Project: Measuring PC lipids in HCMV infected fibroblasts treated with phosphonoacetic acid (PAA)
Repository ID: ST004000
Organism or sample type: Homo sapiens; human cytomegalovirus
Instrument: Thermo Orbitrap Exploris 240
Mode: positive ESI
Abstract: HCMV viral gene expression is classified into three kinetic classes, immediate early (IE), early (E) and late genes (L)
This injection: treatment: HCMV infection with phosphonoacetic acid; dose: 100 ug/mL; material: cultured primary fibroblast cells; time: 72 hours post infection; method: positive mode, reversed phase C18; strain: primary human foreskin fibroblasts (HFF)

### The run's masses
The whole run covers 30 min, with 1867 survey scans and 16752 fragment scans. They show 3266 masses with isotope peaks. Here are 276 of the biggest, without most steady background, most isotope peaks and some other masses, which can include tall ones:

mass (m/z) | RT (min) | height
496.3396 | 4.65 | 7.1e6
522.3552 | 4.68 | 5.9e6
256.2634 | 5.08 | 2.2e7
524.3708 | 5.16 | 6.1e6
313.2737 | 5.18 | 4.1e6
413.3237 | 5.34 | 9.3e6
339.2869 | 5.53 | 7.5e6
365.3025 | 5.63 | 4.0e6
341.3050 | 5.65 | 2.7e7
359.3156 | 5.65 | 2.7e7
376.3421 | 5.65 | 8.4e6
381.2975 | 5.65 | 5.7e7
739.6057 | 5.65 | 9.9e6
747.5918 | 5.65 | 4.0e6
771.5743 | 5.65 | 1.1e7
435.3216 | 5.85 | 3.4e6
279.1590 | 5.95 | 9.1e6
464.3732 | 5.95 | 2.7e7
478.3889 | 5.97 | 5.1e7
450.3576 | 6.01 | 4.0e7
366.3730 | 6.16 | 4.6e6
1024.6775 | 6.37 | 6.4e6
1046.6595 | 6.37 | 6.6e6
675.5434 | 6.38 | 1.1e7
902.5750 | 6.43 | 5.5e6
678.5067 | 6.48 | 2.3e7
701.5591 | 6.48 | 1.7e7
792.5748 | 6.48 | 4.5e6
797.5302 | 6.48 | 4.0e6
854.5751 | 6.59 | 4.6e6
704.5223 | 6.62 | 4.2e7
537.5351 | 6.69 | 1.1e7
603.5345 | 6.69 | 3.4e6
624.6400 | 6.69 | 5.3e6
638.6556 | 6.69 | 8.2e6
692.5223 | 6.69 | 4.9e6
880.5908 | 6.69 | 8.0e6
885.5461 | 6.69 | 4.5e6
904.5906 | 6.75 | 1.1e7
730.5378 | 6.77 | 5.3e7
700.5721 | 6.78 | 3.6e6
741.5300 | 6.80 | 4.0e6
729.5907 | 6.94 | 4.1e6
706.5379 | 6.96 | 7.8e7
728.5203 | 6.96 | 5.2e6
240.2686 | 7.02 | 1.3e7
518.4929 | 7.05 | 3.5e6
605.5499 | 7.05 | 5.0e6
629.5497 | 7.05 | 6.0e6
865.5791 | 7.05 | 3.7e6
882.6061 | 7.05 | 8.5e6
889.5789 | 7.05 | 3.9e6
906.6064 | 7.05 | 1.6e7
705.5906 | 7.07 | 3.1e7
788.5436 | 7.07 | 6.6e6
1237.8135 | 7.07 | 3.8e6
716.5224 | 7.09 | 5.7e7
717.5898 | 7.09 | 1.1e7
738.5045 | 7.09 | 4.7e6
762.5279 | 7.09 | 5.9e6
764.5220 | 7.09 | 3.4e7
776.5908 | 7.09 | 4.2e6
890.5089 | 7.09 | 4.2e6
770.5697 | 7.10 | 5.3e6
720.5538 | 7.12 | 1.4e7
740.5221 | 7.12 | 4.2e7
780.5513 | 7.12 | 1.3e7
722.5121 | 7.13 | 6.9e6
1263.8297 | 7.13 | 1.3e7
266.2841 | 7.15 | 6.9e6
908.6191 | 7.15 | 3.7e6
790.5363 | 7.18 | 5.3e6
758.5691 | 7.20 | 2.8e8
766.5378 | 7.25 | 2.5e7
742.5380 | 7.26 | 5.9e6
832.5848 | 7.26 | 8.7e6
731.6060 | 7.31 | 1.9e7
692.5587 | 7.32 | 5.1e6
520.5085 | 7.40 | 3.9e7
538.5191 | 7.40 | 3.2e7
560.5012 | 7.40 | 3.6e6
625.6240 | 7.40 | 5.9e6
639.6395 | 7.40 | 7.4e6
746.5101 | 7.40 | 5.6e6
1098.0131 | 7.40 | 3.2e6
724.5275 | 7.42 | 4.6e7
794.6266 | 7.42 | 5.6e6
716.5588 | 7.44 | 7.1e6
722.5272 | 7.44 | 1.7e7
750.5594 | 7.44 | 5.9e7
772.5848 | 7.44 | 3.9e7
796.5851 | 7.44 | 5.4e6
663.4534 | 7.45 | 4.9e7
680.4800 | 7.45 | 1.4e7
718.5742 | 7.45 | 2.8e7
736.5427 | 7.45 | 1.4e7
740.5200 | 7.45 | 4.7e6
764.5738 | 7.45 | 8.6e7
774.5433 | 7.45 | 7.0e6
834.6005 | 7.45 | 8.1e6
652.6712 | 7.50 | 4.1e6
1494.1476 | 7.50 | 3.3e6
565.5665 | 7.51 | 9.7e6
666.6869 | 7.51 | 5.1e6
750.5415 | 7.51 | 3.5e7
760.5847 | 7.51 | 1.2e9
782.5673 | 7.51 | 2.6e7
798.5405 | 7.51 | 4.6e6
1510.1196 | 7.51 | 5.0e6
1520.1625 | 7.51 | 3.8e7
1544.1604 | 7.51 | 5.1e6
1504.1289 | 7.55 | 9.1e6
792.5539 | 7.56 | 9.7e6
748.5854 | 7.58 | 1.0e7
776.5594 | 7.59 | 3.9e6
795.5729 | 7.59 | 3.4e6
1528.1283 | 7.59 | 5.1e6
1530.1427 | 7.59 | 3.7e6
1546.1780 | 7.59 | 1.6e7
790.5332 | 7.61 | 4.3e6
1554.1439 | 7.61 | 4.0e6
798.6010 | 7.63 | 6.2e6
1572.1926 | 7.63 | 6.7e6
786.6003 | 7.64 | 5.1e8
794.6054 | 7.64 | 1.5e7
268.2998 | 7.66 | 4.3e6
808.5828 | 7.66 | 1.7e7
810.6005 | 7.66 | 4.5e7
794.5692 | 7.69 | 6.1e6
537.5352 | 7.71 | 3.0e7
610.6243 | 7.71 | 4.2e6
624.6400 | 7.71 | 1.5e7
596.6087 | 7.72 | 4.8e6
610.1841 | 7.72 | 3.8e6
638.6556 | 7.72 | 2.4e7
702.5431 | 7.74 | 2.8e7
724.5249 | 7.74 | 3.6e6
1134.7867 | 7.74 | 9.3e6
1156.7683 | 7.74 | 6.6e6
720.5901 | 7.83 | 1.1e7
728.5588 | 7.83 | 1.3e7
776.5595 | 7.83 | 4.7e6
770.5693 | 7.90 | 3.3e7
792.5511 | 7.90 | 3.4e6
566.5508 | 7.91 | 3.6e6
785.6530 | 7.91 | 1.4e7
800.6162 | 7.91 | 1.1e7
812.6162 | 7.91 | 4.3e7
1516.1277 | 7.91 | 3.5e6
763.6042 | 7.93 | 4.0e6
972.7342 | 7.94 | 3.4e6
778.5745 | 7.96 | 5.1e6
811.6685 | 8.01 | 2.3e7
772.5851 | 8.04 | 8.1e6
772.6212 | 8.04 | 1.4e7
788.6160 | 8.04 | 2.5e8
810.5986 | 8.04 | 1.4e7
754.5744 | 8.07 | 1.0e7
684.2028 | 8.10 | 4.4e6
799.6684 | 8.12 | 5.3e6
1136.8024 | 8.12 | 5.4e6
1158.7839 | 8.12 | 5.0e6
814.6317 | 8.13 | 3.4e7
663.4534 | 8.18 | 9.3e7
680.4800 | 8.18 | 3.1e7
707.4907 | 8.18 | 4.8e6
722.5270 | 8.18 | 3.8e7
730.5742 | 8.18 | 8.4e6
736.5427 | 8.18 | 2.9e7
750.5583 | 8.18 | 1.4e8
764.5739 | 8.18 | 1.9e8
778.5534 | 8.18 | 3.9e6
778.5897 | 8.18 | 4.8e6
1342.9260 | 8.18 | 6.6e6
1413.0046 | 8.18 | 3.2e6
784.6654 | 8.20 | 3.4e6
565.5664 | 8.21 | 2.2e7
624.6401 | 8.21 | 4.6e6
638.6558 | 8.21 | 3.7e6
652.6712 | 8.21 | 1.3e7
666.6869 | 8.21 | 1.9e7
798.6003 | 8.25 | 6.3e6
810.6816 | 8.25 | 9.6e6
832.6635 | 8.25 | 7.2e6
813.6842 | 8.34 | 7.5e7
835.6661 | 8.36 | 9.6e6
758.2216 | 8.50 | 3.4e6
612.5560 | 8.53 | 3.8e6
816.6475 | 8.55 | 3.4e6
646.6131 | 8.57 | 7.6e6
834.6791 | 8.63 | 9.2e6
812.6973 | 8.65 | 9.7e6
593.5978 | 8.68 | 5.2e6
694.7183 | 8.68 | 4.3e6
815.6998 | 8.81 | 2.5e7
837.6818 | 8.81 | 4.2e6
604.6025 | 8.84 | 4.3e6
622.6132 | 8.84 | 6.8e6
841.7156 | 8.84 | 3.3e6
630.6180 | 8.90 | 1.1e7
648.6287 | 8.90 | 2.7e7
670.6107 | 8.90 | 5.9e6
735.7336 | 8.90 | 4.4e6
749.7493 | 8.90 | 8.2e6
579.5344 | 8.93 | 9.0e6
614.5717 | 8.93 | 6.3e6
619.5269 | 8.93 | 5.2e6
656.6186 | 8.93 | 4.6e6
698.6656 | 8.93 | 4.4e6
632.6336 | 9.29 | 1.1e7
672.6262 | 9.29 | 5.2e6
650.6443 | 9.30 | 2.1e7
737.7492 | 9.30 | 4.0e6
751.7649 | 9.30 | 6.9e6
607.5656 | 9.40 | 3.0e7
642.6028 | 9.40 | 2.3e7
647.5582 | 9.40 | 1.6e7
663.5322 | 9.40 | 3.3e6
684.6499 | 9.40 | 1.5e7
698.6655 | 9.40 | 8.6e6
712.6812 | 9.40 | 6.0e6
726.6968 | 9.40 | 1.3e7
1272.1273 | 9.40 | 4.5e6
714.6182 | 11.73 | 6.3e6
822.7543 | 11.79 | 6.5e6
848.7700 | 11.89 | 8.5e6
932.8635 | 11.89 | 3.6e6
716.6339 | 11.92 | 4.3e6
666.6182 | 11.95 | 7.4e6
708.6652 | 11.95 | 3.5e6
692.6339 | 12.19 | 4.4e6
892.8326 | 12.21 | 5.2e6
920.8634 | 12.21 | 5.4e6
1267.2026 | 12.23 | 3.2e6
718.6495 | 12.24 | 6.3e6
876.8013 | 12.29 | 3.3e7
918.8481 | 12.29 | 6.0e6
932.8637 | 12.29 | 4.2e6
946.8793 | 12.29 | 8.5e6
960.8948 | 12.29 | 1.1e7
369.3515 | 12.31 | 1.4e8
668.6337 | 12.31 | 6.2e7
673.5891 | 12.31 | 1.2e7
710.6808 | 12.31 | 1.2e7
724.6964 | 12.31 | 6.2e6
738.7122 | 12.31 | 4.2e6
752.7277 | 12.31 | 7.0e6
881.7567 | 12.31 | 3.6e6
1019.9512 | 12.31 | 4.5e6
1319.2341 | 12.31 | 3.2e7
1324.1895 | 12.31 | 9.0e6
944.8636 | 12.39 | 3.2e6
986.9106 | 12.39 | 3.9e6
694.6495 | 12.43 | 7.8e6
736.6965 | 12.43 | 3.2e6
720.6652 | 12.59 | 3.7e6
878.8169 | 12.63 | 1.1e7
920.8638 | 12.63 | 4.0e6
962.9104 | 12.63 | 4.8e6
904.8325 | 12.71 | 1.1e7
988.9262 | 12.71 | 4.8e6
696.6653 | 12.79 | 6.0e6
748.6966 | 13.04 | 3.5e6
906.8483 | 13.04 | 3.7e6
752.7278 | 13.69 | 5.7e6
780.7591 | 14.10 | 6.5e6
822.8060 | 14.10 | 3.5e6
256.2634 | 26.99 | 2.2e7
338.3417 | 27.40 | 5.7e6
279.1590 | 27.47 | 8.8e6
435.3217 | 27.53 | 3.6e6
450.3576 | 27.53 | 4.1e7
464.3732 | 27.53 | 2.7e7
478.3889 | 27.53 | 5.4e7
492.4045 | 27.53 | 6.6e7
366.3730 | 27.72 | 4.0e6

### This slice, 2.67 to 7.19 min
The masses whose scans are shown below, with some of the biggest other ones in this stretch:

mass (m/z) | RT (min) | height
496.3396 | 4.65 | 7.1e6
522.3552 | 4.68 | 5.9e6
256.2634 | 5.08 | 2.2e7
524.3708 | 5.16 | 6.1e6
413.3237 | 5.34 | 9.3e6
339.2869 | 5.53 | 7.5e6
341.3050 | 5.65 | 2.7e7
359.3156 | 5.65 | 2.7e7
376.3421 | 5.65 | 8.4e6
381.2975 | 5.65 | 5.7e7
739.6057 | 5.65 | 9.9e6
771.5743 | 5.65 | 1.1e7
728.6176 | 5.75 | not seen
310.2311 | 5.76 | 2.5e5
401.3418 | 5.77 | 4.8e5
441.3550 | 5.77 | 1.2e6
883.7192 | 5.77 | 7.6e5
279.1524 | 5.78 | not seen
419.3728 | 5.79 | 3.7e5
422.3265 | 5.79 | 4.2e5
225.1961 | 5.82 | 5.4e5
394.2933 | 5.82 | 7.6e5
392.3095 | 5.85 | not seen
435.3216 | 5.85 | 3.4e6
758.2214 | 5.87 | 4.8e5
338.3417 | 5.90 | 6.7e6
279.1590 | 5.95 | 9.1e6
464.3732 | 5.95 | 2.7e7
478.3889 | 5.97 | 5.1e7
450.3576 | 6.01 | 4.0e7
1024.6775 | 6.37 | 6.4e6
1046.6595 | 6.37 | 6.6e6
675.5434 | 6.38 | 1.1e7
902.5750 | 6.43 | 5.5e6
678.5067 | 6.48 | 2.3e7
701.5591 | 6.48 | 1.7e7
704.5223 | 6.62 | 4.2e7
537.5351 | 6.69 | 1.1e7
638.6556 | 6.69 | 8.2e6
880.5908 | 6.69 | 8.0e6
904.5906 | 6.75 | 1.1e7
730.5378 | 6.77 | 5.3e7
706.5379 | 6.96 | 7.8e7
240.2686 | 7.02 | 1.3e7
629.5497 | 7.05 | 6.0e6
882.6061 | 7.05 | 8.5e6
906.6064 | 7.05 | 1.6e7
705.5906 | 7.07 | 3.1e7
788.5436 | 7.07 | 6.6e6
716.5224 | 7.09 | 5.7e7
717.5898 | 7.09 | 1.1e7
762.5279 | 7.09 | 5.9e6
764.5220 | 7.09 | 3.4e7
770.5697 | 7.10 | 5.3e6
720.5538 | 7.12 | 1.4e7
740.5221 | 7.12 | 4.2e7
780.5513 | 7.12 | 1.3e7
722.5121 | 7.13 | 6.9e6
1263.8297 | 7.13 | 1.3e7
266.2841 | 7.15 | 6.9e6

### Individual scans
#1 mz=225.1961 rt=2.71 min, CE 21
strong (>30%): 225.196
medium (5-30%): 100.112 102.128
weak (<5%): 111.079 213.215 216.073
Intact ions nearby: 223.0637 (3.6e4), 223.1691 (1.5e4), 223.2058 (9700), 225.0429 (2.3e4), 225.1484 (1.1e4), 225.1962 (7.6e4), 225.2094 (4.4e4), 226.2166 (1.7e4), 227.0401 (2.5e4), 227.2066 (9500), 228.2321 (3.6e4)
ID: Ion C13H25N2O+, likely [M+H]+ of C13H24N2O; structure open. The spectrum may be mixed.
Annotated peaks:
- 225.196 precursor
- 102.128 C6H16N+
- 100.112 C6H14N+
Possible structures for C13H24N2O [M+H]+ (probability):
- 0.48 Dicyclohexylurea, O=C(NC1CCCCC1)NC1CCCCC1
- 0.52 none of these

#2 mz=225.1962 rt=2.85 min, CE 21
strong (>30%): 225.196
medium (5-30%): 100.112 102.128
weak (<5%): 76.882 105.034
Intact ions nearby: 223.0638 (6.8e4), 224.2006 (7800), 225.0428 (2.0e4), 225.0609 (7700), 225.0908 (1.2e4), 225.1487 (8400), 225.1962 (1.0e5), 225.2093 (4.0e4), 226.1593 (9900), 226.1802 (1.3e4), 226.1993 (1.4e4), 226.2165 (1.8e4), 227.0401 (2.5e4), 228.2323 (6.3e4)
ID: Ion C13H25N2O+, likely [M+H]+ of C13H24N2O; structure open.
Annotated peaks:
- 225.196 precursor
- 105.034 C7H5O+
- 102.128 C6H16N+
- 100.112 C6H14N+
Possible structures for C13H24N2O [M+H]+ (probability):
- 0.48 Dicyclohexylurea, O=C(NC1CCCCC1)NC1CCCCC1
- 0.52 none of these

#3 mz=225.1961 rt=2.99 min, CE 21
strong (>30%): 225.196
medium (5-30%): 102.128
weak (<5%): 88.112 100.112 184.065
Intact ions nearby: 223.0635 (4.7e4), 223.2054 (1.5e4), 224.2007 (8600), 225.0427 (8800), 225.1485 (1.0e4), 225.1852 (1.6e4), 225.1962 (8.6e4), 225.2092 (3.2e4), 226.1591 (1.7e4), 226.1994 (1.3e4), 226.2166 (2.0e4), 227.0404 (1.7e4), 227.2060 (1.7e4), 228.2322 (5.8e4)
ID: Dicyclohexylurea, O=C(NC1CCCCC1)NC1CCCCC1; C13H24N2O, [M+H]+. No standard was run.
Annotated peaks:
- 225.196 precursor
- 102.128 C6H16N+
- 100.112 C6H14N+ (piece *NC1CCCCC1)
- 88.112 C5H14N+
Possible structures for C13H24N2O [M+H]+ (probability):
- 0.91 Dicyclohexylurea, O=C(NC1CCCCC1)NC1CCCCC1
- 0.09 none of these

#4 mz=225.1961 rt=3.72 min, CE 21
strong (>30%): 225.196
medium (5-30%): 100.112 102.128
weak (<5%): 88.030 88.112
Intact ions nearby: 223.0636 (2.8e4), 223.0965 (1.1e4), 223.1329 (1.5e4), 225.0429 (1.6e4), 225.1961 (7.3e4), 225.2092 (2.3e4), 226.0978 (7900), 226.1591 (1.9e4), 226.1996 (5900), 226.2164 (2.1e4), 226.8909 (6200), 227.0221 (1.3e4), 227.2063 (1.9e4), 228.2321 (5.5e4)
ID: Dicyclohexylurea, O=C(NC1CCCCC1)NC1CCCCC1; C13H24N2O, [M+H]+. No standard was run.
Annotated peaks:
- 225.196 precursor
- 102.128 C6H16N+
- 100.112 C6H14N+ (piece *NC1CCCCC1)
- 88.112 C5H14N+
- 88.030 C7H4+•
Possible structures for C13H24N2O [M+H]+ (probability):
- 0.91 Dicyclohexylurea, O=C(NC1CCCCC1)NC1CCCCC1
- 0.09 none of these

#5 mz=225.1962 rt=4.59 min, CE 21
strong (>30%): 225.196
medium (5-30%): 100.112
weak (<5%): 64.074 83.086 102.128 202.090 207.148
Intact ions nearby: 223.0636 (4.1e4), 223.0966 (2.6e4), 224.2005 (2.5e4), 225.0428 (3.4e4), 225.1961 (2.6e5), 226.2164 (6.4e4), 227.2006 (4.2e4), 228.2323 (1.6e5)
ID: Best ion formula, uncertain: C13H25N2O+.
Annotated peaks:
- 225.196 precursor
- 102.128 C6H16N+
- 100.112 C6H14N+
- 83.086 C6H11+

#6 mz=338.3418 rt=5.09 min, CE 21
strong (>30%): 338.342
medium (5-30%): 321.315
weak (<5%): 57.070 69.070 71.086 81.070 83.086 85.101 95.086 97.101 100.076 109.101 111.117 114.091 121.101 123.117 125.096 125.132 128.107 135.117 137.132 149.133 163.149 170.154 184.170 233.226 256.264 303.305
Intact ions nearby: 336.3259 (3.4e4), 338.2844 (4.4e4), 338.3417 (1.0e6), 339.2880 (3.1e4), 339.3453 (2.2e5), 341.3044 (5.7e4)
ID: Composition C22H44NO+; not identified further. Likely class: Fatty Acyls.
Annotated peaks:
- 338.342 precursor
- 321.315 C22H41O+ loss of NH3
- 303.305 C22H39+ loss of H2O + NH3
- 256.264 C16H34NO+ loss of C6H10
- 184.170 C11H22NO+
- 170.154 C10H20NO+
- 163.149 C12H19+
- 149.133 C11H17+
- 137.132 C10H17+
- 135.117 C10H15+
- 128.107 C7H14NO+
- 125.132 C9H17+
- 125.096 C8H13O+
- 123.117 C9H15+
- 121.101 C9H13+
- 114.091 C6H12NO+
- 111.117 C8H15+
- 109.101 C8H13+
- 100.076 C5H10NO+
- 97.101 C7H13+
- 95.086 C7H11+
- 85.101 C6H13+
- 83.086 C6H11+
- 81.070 C6H9+
- 71.086 C5H11+
- 69.070 C5H9+
- 57.070 C4H9+

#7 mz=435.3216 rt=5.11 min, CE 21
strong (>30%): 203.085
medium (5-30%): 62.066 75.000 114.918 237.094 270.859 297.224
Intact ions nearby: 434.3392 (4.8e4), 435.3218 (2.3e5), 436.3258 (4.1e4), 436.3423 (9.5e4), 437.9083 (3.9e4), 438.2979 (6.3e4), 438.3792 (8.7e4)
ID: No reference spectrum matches. Candidate ion formulas, none certain: C25H43N2O4+, score 0.15.

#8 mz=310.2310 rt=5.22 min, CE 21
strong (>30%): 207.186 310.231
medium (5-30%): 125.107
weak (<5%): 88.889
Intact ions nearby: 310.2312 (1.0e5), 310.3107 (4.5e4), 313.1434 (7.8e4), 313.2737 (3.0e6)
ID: Best ion formula, uncertain: C17H32N3S+. A better scan would help confirm this.
Annotated peaks:
- 310.231 precursor
- 207.186 C13H23N2+
- 125.107 C7H13N2+

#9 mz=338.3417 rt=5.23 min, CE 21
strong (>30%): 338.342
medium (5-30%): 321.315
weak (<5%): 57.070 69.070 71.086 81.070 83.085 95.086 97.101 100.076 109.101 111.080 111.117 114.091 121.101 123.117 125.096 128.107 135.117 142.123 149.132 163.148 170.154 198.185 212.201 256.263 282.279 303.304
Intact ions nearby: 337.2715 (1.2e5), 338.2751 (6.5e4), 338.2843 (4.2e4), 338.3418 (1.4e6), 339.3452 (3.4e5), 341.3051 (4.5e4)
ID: Composition C22H44NO+; not identified further.
Annotated peaks:
- 338.342 precursor
- 321.315 C22H41O+ loss of NH3
- 303.304 C22H39+ loss of H2O + NH3
- 282.279 C18H36NO+ loss of C4H8
- 256.263 C16H34NO+ loss of C6H10
- 212.201 C13H26NO+
- 198.185 C12H24NO+
- 170.154 C10H20NO+
- 163.148 C12H19+
- 149.132 C11H17+
- 142.123 C8H16NO+
- 135.117 C10H15+
- 128.107 C7H14NO+
- 125.096 C8H13O+
- 123.117 C9H15+
- 121.101 C9H13+
- 114.091 C6H12NO+
- 111.117 C8H15+
- 111.080 C7H11O+
- 109.101 C8H13+
- 100.076 C5H10NO+
- 97.101 C7H13+
- 95.086 C7H11+
- 83.085 C6H11+
- 81.070 C6H9+
- 71.086 C5H11+
- 69.070 C5H9+
- 57.070 C4H9+

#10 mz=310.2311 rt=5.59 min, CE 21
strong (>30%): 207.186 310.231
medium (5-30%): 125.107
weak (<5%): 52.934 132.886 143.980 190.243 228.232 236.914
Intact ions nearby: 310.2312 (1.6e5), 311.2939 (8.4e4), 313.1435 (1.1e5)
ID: Best ion formula, uncertain: C17H32N3S+.
Annotated peaks:
- 310.231 precursor
- 207.186 C13H23N2+
- 125.107 C7H13N2+

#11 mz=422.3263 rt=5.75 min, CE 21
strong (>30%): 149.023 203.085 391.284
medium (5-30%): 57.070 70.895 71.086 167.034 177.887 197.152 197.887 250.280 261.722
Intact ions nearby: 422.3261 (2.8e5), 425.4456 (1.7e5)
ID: Composition C25H44NO4+; not identified further.
Annotated peaks:
- 391.284 C24H39O4+ loss of CH5N
- 167.034 C8H7O4+
- 149.023 C8H5O3+
- 71.086 C5H11+
- 57.070 C4H9+

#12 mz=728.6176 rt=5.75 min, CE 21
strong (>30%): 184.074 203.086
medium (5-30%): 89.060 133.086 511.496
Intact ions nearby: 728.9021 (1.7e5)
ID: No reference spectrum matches. No formula scored well.

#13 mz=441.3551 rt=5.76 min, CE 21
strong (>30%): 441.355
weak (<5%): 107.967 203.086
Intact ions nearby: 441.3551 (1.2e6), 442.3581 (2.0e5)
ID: Composition C24H50NaO5+; not identified further. Another ion of the same compound would help confirm this.

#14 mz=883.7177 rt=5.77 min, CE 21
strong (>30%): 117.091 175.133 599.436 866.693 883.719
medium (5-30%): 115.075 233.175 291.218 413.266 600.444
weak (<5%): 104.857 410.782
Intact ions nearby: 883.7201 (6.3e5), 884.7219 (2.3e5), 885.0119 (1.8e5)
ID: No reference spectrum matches. No formula scored well.

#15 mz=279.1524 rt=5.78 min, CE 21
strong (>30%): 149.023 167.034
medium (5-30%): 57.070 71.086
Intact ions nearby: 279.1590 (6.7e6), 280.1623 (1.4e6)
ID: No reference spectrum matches. No formula scored well.

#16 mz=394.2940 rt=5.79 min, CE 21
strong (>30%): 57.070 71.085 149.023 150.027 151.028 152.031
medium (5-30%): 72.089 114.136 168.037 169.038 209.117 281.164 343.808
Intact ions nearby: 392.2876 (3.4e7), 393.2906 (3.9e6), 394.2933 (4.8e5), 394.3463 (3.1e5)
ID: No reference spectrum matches. No formula scored well.

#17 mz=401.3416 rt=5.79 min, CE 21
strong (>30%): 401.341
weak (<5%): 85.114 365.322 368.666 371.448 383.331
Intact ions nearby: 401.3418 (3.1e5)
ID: Composition C27H45O2+; not identified further.

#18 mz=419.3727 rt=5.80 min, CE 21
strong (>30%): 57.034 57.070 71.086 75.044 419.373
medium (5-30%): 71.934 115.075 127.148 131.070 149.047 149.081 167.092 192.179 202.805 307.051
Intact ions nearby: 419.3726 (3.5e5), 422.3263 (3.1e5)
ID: Tentatively 3-(2-hydroxy-3-octadecoxypropoxy)propane-1,2-diol, CCCCCCCCCCCCCCCCCCOCC(O)COCC(O)CO or a related isomer (C24H50O5, [M+H]+).
Annotated peaks:
- 419.373 precursor
- 167.092 C6H15O5+
- 149.081 C6H13O4+
- 131.070 C6H11O3+
- 127.148 C9H19+
- 115.075 C6H11O2+
- 75.044 C3H7O2+
- 71.086 C5H11+
- 57.070 C4H9+
- 57.034 C3H5O+
Possible structures for C24H50O5 [M+H]+ (probability):
- 0.29 3-(2-hydroxy-3-octadecoxypropoxy)propane-1,2-diol, CCCCCCCCCCCCCCCCCCOCC(O)COCC(O)CO
- 0.23 CC(C)CCCCCCCCCCCCCCCOCC(O)COCC(O)CO
- 0.05 CCCCCCC(C)CCCCCCCCCCOCC(O)COCC(O)CO
- 0.43 none of these

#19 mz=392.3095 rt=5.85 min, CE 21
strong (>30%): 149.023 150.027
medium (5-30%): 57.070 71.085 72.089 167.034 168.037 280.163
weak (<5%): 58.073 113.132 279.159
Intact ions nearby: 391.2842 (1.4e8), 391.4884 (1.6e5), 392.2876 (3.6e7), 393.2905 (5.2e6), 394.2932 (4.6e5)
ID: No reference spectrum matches. No formula scored well.

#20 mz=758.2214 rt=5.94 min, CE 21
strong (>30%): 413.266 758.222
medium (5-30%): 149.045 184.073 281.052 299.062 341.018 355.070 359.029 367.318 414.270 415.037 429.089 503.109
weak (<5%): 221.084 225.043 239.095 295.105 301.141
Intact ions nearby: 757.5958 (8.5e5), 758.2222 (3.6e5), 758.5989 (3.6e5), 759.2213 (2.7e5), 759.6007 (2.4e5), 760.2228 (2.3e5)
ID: Likely siloxane background ion. A better scan would help confirm this. The spectrum may be mixed.

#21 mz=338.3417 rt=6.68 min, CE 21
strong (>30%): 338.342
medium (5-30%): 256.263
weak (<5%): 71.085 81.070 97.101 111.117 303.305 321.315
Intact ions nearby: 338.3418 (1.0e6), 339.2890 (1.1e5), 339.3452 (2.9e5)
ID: Ion C22H44NO+, likely [M+H]+ of C22H43NO; structure open.
Annotated peaks:
- 338.342 precursor
- 321.315 C22H41O+ loss of NH3
- 303.305 C22H39+ loss of H2O + NH3
- 256.263 C16H34NO+ loss of C6H10
- 111.117 C8H15+
- 97.101 C7H13+
- 81.070 C6H9+
- 71.085 C5H11+
Possible structures for C22H43NO [M+H]+ (probability):
- 0.11 N-cyclohexylhexadecanamide, CCCCCCCCCCCCCCCC(=O)NC1CCCCC1
- 0.89 none of these

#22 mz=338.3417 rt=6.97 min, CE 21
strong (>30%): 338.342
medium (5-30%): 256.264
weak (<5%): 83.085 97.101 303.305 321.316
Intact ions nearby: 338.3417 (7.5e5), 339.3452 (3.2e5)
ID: Ion C22H44NO+, likely [M+H]+ of C22H43NO; structure open.
Annotated peaks:
- 338.342 precursor
- 321.316 C22H41O+ loss of NH3
- 303.305 C22H39+ loss of H2O + NH3
- 256.264 C16H34NO+ loss of C6H10
- 97.101 C7H13+
- 83.085 C6H11+
Possible structures for C22H43NO [M+H]+ (probability):
- 0.11 N-cyclohexylhexadecanamide, CCCCCCCCCCCCCCCC(=O)NC1CCCCC1
- 0.89 none of these

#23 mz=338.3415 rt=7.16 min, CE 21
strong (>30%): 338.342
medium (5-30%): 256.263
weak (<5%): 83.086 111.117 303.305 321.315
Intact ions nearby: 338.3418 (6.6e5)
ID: Ion C22H44NO+, likely [M+H]+ of C22H43NO; structure open.
Annotated peaks:
- 338.342 precursor
- 321.315 C22H41O+ loss of NH3
- 303.305 C22H39+ loss of H2O + NH3
- 256.263 C16H34NO+ loss of C6H10
- 111.117 C8H15+
- 83.086 C6H11+
Possible structures for C22H43NO [M+H]+ (probability):
- 0.11 N-cyclohexylhexadecanamide, CCCCCCCCCCCCCCCC(=O)NC1CCCCC1
- 0.89 none of these

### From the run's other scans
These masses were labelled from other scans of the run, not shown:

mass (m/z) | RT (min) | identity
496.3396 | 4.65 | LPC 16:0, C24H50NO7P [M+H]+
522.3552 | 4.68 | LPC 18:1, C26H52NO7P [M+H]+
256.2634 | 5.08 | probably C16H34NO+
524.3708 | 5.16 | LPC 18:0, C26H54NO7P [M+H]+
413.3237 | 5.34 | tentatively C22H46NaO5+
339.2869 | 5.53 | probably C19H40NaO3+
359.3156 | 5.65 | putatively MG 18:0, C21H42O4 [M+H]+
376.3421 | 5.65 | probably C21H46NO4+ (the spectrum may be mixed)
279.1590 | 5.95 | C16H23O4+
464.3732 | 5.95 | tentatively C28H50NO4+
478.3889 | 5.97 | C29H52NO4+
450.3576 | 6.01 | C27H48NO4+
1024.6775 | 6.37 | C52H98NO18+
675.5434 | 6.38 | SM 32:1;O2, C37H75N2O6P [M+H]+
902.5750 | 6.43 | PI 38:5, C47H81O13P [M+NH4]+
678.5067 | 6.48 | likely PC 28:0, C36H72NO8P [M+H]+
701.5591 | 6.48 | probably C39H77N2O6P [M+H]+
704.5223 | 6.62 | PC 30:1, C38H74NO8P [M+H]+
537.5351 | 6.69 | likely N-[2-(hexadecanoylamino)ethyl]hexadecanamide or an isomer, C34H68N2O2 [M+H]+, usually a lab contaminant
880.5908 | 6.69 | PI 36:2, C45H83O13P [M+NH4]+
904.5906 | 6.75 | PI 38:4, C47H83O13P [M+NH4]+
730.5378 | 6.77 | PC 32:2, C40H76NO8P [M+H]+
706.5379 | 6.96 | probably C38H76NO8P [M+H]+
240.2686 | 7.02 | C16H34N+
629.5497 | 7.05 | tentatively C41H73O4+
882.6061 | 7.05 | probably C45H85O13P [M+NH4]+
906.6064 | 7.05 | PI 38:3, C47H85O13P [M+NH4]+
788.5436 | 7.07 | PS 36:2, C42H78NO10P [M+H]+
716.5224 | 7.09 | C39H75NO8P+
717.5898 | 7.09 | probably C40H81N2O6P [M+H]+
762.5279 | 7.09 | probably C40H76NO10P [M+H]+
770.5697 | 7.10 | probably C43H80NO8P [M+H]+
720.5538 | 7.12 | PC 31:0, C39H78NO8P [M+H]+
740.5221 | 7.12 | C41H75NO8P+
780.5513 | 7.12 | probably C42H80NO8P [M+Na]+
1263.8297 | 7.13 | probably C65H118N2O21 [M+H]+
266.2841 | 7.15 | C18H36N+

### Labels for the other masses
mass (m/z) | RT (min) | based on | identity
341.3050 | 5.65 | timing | probably [M+H-H2O]+ of the molecule that gives 359.3156 (putatively MG 18:0)
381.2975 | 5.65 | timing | probably [M+Na]+ of the molecule that gives 359.3156 (putatively MG 18:0)
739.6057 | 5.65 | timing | probably [2M+Na]+ of the molecule that gives 359.3156 (putatively MG 18:0)
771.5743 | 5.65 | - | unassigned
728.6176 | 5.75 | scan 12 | unassigned
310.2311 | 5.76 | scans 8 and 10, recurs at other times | tentatively C17H32N3S+ (perhaps background, or a peak's tail)
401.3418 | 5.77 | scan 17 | probably C27H45O2+
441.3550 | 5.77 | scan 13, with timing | probably [M+Na]+ of the molecule that gives 419.3728 (C24H50O5), usually a lab contaminant
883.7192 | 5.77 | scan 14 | unassigned
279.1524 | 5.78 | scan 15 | unassigned
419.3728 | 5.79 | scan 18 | tentatively 3-(2-hydroxy-3-octadecoxypropoxy)propane-1,2-diol or an isomer, C24H50O5 [M+H]+, usually a lab contaminant
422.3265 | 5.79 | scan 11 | C25H44NO4+
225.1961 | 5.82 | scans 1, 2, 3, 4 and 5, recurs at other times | Dicyclohexylurea, C13H24N2O [M+H]+, usually a lab contaminant (perhaps background, or a peak's tail)
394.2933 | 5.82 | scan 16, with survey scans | probably an isotope peak of 391.2842
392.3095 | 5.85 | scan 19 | unassigned
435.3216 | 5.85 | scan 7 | unassigned
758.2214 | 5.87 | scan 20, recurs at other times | probably a siloxane background ion (perhaps background, or a peak's tail)
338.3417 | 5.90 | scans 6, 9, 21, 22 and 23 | probably C22H43NO [M+H]+
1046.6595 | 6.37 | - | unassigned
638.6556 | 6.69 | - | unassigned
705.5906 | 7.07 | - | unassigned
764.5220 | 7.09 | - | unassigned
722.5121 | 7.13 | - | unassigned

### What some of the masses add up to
- At 5.65 min, 4 masses probably come from one molecule, putatively MG 18:0 (C21H42O4): 359.3156 [M+H]+, 381.2975 [M+Na]+, 341.3050 [M+H-H2O]+ and 739.6057 [2M+Na]+.
- At 5.79 min, 2 masses probably come from one molecule, tentatively 3-(2-hydroxy-3-octadecoxypropoxy)propane-1,2-diol or an isomer (C24H50O5), usually a lab contaminant: 419.3728 [M+H]+ and 441.3550 [M+Na]+.